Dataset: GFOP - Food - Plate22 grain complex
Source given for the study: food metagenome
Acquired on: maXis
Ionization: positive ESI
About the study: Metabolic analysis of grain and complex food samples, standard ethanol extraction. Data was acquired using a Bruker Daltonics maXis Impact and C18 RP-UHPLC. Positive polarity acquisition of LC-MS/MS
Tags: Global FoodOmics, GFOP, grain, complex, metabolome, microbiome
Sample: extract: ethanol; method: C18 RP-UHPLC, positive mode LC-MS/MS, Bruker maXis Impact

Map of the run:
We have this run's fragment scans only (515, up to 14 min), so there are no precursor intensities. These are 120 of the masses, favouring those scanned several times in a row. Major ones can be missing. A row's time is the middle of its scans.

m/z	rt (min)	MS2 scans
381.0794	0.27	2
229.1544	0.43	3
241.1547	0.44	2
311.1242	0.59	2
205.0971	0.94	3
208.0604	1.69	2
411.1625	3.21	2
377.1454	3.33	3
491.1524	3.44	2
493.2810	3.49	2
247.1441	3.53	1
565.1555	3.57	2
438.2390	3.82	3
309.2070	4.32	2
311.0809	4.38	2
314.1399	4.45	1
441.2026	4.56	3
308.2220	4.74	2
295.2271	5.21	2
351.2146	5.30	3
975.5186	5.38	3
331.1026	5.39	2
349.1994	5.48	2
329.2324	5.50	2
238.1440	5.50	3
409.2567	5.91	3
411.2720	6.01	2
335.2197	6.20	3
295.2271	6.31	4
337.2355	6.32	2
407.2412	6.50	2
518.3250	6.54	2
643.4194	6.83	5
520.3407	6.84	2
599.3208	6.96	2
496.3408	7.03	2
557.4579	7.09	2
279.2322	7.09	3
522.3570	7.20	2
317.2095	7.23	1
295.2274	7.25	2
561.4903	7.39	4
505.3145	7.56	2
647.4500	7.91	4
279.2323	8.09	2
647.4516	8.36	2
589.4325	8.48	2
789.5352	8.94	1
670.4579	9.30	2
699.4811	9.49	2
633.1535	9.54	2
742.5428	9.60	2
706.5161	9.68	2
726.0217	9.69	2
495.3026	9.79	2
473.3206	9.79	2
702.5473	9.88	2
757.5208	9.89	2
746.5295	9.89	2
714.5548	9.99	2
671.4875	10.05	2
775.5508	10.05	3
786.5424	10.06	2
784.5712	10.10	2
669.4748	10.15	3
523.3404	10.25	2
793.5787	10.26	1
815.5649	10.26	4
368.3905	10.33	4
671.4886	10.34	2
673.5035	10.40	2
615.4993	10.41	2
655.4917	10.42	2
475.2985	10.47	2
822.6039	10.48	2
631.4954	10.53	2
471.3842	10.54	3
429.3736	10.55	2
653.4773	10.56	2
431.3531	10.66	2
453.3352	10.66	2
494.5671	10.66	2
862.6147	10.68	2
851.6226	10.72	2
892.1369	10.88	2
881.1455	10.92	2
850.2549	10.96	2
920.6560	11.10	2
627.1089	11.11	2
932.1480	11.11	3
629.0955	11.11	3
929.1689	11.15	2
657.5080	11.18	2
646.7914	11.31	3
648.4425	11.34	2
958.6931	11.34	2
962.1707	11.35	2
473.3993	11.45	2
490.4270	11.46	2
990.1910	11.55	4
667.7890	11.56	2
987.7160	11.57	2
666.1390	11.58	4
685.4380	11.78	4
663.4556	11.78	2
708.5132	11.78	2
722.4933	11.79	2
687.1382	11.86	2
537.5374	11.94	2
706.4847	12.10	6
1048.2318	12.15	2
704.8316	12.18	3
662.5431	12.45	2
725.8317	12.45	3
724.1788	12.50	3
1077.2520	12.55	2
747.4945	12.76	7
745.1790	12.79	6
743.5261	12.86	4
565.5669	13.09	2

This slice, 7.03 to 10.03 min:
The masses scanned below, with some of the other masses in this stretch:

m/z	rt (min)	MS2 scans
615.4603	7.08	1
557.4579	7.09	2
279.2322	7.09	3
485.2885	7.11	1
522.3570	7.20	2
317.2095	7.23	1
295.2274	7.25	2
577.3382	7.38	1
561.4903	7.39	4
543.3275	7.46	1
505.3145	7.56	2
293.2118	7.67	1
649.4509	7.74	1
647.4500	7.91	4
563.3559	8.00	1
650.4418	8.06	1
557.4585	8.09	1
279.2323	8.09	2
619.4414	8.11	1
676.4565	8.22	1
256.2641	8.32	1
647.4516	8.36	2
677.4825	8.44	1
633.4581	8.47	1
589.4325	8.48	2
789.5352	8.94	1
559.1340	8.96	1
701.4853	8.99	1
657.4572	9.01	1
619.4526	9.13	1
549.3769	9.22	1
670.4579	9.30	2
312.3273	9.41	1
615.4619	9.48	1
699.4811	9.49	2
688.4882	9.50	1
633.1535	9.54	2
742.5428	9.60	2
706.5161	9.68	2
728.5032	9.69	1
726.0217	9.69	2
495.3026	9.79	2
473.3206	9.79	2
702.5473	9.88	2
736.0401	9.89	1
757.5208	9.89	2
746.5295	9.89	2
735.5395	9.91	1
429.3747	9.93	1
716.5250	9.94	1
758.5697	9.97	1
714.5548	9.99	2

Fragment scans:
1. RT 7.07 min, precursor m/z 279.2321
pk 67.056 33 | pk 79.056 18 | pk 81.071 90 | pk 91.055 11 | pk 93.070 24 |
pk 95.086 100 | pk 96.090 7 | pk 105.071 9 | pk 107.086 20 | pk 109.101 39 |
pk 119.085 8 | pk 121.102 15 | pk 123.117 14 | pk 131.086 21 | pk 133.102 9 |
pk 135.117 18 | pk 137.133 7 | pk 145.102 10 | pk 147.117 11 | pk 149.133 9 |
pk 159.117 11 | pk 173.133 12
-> Likely the lipid FA 18:3 (C18H30O2, [M+H]+).
Assigned peaks: 81.071: C6H9+ (loss of C12H22O2); 91.055: C7H7+ (loss of C11H24O2); 93.070: C7H9+ (loss of C11H22O2); 95.086: C7H11+ (loss of C11H20O2); 107.086: C8H11+ (loss of C10H20O2); 109.101: C8H13+ (loss of C10H18O2); 119.085: C9H11+ (loss of C9H20O2); 123.117: C9H15+ (loss of C9H16O2); 131.086: C10H11+; 133.102: C10H13+ (loss of C8H18O2); 135.117: C10H15+ (loss of C8H16O2); 137.133: C10H17+ (loss of C8H14O2); 145.102: C11H13+; 147.117: C11H15+ (loss of C7H16O2); 149.133: C11H17+ (loss of C7H14O2)

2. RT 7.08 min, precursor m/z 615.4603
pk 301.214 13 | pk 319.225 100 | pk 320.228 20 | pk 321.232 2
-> Ion formula C36H64NaO6+; adduct and structure open. Class: Fatty Acyls.
Assigned peaks: 301.214: C18H30NaO2+; 319.225: C18H32NaO3+

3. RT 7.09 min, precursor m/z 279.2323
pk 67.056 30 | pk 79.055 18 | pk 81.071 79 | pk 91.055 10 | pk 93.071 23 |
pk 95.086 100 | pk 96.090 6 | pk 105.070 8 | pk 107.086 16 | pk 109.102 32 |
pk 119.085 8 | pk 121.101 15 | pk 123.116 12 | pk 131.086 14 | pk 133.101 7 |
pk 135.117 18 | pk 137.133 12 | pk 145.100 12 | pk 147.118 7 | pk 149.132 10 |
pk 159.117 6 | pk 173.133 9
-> Likely the lipid FA 18:3 (C18H30O2, [M+H]+).
Assigned peaks: 81.071: C6H9+ (loss of C12H22O2); 93.071: C7H9+ (loss of C11H22O2); 95.086: C7H11+ (loss of C11H20O2); 105.070: C8H9+ (loss of C10H22O2); 107.086: C8H11+ (loss of C10H20O2); 109.102: C8H13+ (loss of C10H18O2); 119.085: C9H11+ (loss of C9H20O2); 121.101: C9H13+ (loss of C9H18O2); 123.116: C9H15+ (loss of C9H16O2); 131.086: C10H11+; 133.101: C10H13+ (loss of C8H18O2); 135.117: C10H15+ (loss of C8H16O2); 137.133: C10H17+ (loss of C8H14O2); 145.100: C11H13+; 147.118: C11H15+ (loss of C7H16O2); 149.132: C11H17+ (loss of C7H14O2)

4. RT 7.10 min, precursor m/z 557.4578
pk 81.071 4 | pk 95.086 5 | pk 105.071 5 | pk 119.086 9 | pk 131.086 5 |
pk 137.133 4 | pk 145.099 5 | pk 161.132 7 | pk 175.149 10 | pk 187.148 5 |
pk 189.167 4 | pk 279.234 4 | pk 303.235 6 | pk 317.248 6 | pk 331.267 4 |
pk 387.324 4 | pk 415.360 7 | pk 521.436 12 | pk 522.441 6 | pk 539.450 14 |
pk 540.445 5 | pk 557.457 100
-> Elutes with scan 1, and together they fit one molecule, C18H30O2, as [M+H]+ there and [2M+H]+ here. So this ion is probably C36H61O4+.
Assigned peaks: 95.086: C7H11+; 105.071: C8H9+; 119.086: C9H11+; 131.086: C10H11+; 137.133: C10H17+; 175.149: C13H19+; 187.148: C14H19+; 317.248: C21H33O2+; 387.324: C26H43O2+ (loss of C10H18O2); 415.360: C28H47O2+ (loss of C8H14O2); 521.436: C36H57O2+ (loss of 2 H2O); 557.457: C36H61O4+ (precursor)

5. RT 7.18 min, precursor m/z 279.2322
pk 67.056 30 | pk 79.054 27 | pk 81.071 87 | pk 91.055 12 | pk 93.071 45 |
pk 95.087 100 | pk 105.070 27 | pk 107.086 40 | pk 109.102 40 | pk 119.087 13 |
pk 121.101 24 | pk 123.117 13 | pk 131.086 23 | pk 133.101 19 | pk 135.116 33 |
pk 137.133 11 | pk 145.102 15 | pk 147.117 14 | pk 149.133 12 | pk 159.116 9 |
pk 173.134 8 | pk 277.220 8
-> Likely the lipid FA 18:3 (C18H30O2, [M+H]+).
Assigned peaks: 79.054: C6H7+; 81.071: C6H9+ (loss of C12H22O2); 91.055: C7H7+ (loss of C11H24O2); 95.087: C7H11+ (loss of C11H20O2); 105.070: C8H9+ (loss of C10H22O2); 107.086: C8H11+ (loss of C10H20O2); 109.102: C8H13+ (loss of C10H18O2); 119.087: C9H11+ (loss of C9H20O2); 121.101: C9H13+ (loss of C9H18O2); 123.117: C9H15+ (loss of C9H16O2); 131.086: C10H11+; 133.101: C10H13+ (loss of C8H18O2); 135.116: C10H15+ (loss of C8H16O2); 137.133: C10H17+ (loss of C8H14O2); 145.102: C11H13+; 147.117: C11H15+ (loss of C7H16O2); 149.133: C11H17+ (loss of C7H14O2)

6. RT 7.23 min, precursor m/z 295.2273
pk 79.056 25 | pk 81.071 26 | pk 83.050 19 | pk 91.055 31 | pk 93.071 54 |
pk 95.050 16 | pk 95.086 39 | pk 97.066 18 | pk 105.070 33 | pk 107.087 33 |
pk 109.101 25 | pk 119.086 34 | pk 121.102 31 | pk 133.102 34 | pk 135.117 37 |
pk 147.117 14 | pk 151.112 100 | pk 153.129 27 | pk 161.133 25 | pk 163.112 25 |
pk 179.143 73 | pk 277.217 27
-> Likely formula C18H30O3 ([M+H]+, ion C18H31O3+).
Assigned peaks: 91.055: C7H7+; 93.071: C7H9+; 95.050: C6H7O+; 95.086: C7H11+; 105.070: C8H9+ (loss of C10H22O3); 109.101: C8H13+ (loss of C10H18O3); 119.086: C9H11+ (loss of C9H20O3); 121.102: C9H13+ (loss of C9H18O3); 133.102: C10H13+ (loss of C8H18O3); 135.117: C10H15+ (loss of C8H16O3); 147.117: C11H15+ (loss of C7H16O3); 151.112: C10H15O+ (loss of C8H16O2); 153.129: C10H17O+ (loss of C8H14O2); 161.133: C12H17+ (loss of C6H14O3); 163.112: C11H15O+ (loss of C7H16O2); 179.143: C12H19O+ (loss of C6H12O2); 277.217: C18H29O2+ (loss of H2O)

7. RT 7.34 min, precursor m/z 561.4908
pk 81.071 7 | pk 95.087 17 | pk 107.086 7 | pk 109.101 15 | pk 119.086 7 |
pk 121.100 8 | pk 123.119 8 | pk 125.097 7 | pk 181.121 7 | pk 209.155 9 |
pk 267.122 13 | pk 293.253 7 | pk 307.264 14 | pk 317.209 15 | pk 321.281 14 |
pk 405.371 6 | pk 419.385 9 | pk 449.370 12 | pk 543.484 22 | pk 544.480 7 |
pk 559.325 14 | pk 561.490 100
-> Ion formula probably C36H65O4+. A better scan would help confirm this.

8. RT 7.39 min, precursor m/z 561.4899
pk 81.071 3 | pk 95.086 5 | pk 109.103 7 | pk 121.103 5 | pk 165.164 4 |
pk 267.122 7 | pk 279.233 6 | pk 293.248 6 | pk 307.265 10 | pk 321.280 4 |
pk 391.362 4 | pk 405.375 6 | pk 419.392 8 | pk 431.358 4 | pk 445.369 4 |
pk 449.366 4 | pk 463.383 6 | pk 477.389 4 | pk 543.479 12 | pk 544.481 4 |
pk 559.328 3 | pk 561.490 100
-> Ion formula C36H65O4+; adduct and structure open. Class: Fatty Acyls. A better scan would help confirm this.
Assigned peaks: 95.086: C7H11+; 165.164: C12H21+; 279.233: C18H31O2+; 293.248: C19H33O2+; 307.265: C20H35O2+; 321.280: C21H37O2+; 405.375: C27H49O2+ (loss of C9H16O2); 445.369: C29H49O3+ (loss of C7H16O); 543.479: C36H63O3+ (loss of H2O); 561.490: C36H65O4+ (precursor)

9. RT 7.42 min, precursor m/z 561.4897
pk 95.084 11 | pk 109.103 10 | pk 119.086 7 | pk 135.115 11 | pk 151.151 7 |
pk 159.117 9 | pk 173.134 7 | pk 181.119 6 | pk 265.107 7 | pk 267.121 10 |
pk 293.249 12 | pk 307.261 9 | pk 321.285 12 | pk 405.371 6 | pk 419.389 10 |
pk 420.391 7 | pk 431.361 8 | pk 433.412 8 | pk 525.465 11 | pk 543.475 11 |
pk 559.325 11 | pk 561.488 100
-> Ion formula probably C36H65O4+.

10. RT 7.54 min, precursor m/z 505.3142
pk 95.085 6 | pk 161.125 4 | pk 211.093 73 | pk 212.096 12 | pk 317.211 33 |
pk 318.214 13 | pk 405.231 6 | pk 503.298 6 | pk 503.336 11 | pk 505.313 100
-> Ion formula probably C27H46NaO7+.
Assigned peaks: 95.085: C7H11+; 211.093: C9H16NaO4+; 505.313: C27H46NaO7+ (precursor)

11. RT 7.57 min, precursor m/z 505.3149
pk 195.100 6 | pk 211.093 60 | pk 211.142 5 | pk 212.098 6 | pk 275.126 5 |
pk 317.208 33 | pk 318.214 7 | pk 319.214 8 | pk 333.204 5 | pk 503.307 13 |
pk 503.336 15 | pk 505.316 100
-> Ion formula probably C27H46NaO7+.
Assigned peaks: 195.100: C9H16NaO3+; 211.093: C9H16NaO4+; 275.126: C14H20NaO4+; 317.208: C18H30NaO3+ (loss of C9H16O4); 333.204: C18H30NaO4+ (loss of C9H16O3); 505.316: C27H46NaO7+ (precursor)

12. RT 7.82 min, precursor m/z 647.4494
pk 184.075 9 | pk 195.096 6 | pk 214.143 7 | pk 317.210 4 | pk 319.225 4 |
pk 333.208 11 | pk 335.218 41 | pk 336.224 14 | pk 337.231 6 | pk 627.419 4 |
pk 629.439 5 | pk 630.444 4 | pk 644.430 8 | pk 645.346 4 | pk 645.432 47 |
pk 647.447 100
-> Ion formula probably C36H64NaO8+. This spectrum alone may not be enough to confirm it.

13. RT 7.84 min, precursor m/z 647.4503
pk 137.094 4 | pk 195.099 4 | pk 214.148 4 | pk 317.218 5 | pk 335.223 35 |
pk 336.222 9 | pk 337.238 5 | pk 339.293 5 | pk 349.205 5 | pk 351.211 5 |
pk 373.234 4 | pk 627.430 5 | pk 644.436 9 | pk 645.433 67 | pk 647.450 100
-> Ion formula probably C36H64NaO8+. This spectrum alone may not be enough to confirm it.

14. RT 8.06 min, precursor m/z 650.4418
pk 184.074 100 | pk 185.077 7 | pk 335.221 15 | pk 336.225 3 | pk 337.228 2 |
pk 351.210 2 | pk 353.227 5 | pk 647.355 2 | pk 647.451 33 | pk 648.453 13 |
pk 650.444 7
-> Likely the lipid PC 25:1;O (C33H64NO9P, [M+H]+).
Assigned peaks: 184.074: C5H15NO4P+; 335.221: C20H31O4+; 353.227: C27H29+; 650.444: C33H65NO9P+ (precursor)

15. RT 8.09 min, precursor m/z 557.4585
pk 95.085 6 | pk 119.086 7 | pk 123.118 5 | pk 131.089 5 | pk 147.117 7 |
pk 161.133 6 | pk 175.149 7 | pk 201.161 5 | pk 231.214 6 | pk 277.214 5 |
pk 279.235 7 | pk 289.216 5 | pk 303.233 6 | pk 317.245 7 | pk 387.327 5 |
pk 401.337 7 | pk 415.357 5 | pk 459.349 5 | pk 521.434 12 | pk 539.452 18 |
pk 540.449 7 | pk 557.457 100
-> Fragments with one fitting formula: 161.133 C12H17+, 147.117 C11H15+, 123.118 C9H15+, 119.086 C9H11+. No formula scored well. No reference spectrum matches.

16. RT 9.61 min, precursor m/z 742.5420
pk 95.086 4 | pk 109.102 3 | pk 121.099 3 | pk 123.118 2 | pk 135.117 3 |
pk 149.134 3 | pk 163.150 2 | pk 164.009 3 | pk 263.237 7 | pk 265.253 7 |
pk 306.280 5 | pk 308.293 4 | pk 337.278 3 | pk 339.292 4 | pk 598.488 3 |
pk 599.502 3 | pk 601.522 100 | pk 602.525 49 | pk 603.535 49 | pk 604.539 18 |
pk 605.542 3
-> phosphatidylethanolamine; PE 36:3; C41H76NO8P; [M+H]+.
Assigned peaks: 95.086: C7H11+; 263.237: C18H31O+; 265.253: C18H33O+; 306.280: C20H36NO+; 601.522: C39H69O4+ (loss of C2H8NO4P); 603.535: C39H71O4+ (loss of C2H6NO4P)

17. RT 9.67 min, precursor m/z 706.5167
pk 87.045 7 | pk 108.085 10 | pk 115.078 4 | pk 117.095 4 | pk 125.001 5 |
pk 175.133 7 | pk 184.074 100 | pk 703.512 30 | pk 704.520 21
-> Ion formula probably C41H73NO6P+. This ion alone may not settle the call.
Assigned peaks: 87.045: C4H7O2+; 175.133: C9H19O3+; 184.074: C5H15NO4P+

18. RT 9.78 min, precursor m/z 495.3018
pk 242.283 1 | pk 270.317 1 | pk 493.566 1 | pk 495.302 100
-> Ion formula C29H45NaO3P+; adduct and structure open. This ion alone may not settle the call.

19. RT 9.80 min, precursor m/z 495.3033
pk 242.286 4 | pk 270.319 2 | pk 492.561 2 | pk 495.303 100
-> Ion formula C29H45NaO3P+; adduct and structure open. This ion alone may not settle the call.

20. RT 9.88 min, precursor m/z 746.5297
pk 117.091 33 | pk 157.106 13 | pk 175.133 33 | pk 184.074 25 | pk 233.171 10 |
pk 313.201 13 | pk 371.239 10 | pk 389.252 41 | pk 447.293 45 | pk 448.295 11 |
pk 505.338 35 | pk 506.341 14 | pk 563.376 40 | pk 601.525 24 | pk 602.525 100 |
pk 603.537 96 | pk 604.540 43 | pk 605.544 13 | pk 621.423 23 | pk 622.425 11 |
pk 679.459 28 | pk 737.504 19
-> Fragments with one fitting formula: 117.091 C6H13O2+. No formula scored well. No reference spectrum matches.

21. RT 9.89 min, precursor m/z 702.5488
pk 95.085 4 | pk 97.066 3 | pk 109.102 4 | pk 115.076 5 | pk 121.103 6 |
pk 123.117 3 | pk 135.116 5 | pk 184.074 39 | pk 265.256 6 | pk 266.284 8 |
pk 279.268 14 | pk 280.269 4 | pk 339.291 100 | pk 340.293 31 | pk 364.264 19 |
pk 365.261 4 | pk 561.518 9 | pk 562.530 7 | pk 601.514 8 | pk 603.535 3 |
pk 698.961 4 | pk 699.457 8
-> Ion formula C39H77NO7P+; adduct and structure open. Class: Glycerophospholipids.
Assigned peaks: 95.085: C7H11+; 115.076: C6H11O2+; 135.116: C10H15+; 184.074: C5H15NO4P+; 266.284: C18H36N+; 279.268: C19H35O+; 339.291: C21H39O3+; 364.264: C25H34NO+

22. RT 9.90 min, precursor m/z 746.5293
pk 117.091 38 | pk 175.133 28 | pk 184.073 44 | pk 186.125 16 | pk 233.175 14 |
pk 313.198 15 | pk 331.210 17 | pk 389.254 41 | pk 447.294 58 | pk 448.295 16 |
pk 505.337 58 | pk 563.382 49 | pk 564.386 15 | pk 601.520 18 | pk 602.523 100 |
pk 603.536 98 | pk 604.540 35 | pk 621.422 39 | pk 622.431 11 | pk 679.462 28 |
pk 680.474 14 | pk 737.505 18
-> Fragments with one fitting formula: 117.091 C6H13O2+. No formula scored well. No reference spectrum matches.

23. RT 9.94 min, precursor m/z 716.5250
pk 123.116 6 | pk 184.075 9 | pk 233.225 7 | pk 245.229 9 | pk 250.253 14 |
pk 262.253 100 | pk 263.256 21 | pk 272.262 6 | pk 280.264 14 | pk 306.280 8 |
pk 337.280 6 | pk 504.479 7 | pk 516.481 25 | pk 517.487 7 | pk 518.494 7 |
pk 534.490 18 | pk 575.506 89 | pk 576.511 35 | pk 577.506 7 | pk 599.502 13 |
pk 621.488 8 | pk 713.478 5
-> Ion formula C39H75NO8P+; adduct and structure open. Class: Glycerophospholipids.
Assigned peaks: 250.253: C17H32N+; 262.253: C18H32N+; 280.264: C18H34NO+; 306.280: C20H36NO+; 504.479: C33H62NO2+; 518.494: C34H64NO2+ (loss of C5H11O6P); 534.490: C34H64NO3+ (loss of C5H11O5P); 575.506: C37H67O4+ (loss of C2H8NO4P); 621.488: C34H70O7P+ (loss of C5H5NO)

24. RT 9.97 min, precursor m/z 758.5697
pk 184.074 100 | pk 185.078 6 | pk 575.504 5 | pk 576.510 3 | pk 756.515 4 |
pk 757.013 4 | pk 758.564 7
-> Level 3: PC 34:2 | C42H80NO8P | [M+H]+.
Assigned peaks: 184.074: C5H15NO4P+; 575.504: C37H67O4+ (loss of C5H14NO4P); 758.564: C42H81NO8P+ (precursor)

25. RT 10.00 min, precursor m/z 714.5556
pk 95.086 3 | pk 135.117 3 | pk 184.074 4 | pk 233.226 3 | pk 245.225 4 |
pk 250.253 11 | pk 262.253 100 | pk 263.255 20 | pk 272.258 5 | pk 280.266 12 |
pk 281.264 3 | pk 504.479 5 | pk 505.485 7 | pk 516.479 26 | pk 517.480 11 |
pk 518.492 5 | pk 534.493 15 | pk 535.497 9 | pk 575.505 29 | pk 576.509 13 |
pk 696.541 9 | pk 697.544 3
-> Tentatively the lipid HexCer 34:2;O3 (C40H75NO9, [M+H]+).
Assigned peaks: 250.253: C17H32N+; 262.253: C18H32N+; 272.258: C16H34NO2+; 504.479: C33H62NO2+; 516.479: C34H62NO2+ (loss of C6H14O7); 518.492: C34H64NO2+ (loss of C6H12O7); 575.505: C37H67O4+ (loss of C3H9NO5); 696.541: C40H74NO8+ (loss of H2O)

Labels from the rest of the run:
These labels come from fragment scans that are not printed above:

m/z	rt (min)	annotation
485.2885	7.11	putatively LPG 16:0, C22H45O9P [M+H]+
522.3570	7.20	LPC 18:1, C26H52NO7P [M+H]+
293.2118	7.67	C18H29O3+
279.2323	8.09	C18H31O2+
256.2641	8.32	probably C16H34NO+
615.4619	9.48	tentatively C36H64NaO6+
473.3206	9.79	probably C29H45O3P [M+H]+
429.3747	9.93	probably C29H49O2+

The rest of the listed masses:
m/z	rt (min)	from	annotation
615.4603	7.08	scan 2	C36H64NaO6+
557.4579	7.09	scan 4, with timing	probably [2M+H]+ of the molecule that gives 279.2322 (likely FA 18:3)
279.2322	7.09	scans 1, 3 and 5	likely FA 18:3, C18H30O2 [M+H]+
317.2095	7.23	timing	probably [M+Na]+ of the molecule that gives 295.2274 (C18H30O3)
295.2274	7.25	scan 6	probably C18H30O3 [M+H]+
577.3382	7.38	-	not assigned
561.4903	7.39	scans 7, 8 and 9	tentatively C36H65O4+
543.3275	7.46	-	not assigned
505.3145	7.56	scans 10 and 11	tentatively C27H46NaO7+
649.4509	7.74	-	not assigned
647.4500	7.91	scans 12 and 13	tentatively C36H64NaO8+
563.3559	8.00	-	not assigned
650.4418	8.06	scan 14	likely PC 25:1;O, C33H64NO9P [M+H]+
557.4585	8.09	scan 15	not assigned
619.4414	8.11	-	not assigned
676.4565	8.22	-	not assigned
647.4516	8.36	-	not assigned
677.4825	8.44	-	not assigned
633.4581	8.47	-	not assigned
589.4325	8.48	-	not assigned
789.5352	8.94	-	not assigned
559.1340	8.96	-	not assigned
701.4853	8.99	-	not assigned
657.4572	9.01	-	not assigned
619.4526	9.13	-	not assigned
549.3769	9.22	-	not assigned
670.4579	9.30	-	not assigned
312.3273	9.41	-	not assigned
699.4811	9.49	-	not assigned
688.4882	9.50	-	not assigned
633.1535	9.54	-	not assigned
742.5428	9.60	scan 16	PE 36:3, C41H76NO8P [M+H]+
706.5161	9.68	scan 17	tentatively C41H73NO6P+
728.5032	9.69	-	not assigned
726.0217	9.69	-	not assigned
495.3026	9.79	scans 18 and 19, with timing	probably [M+Na]+ of the molecule that gives 473.3206 (C29H45O3P)
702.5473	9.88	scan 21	C39H77NO7P+
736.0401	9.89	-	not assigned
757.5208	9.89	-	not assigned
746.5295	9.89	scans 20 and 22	not assigned
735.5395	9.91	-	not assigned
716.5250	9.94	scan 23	C39H75NO8P+
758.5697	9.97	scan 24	PC 34:2, C42H80NO8P [M+H]+
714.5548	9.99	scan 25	tentatively HexCer 34:2;O3, C40H75NO9 [M+H]+

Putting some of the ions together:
- At 7.09 min, 2 masses probably come from one molecule, likely FA 18:3 (C18H30O2): 279.2322 [M+H]+ and 557.4579 [2M+H]+.
- At 7.25 min, 2 masses probably come from one molecule, C18H30O3: 295.2274 [M+H]+ and 317.2095 [M+Na]+.
- At 9.79 min, 2 masses probably come from one molecule, C29H45O3P: 473.3206 [M+H]+ and 495.3026 [M+Na]+.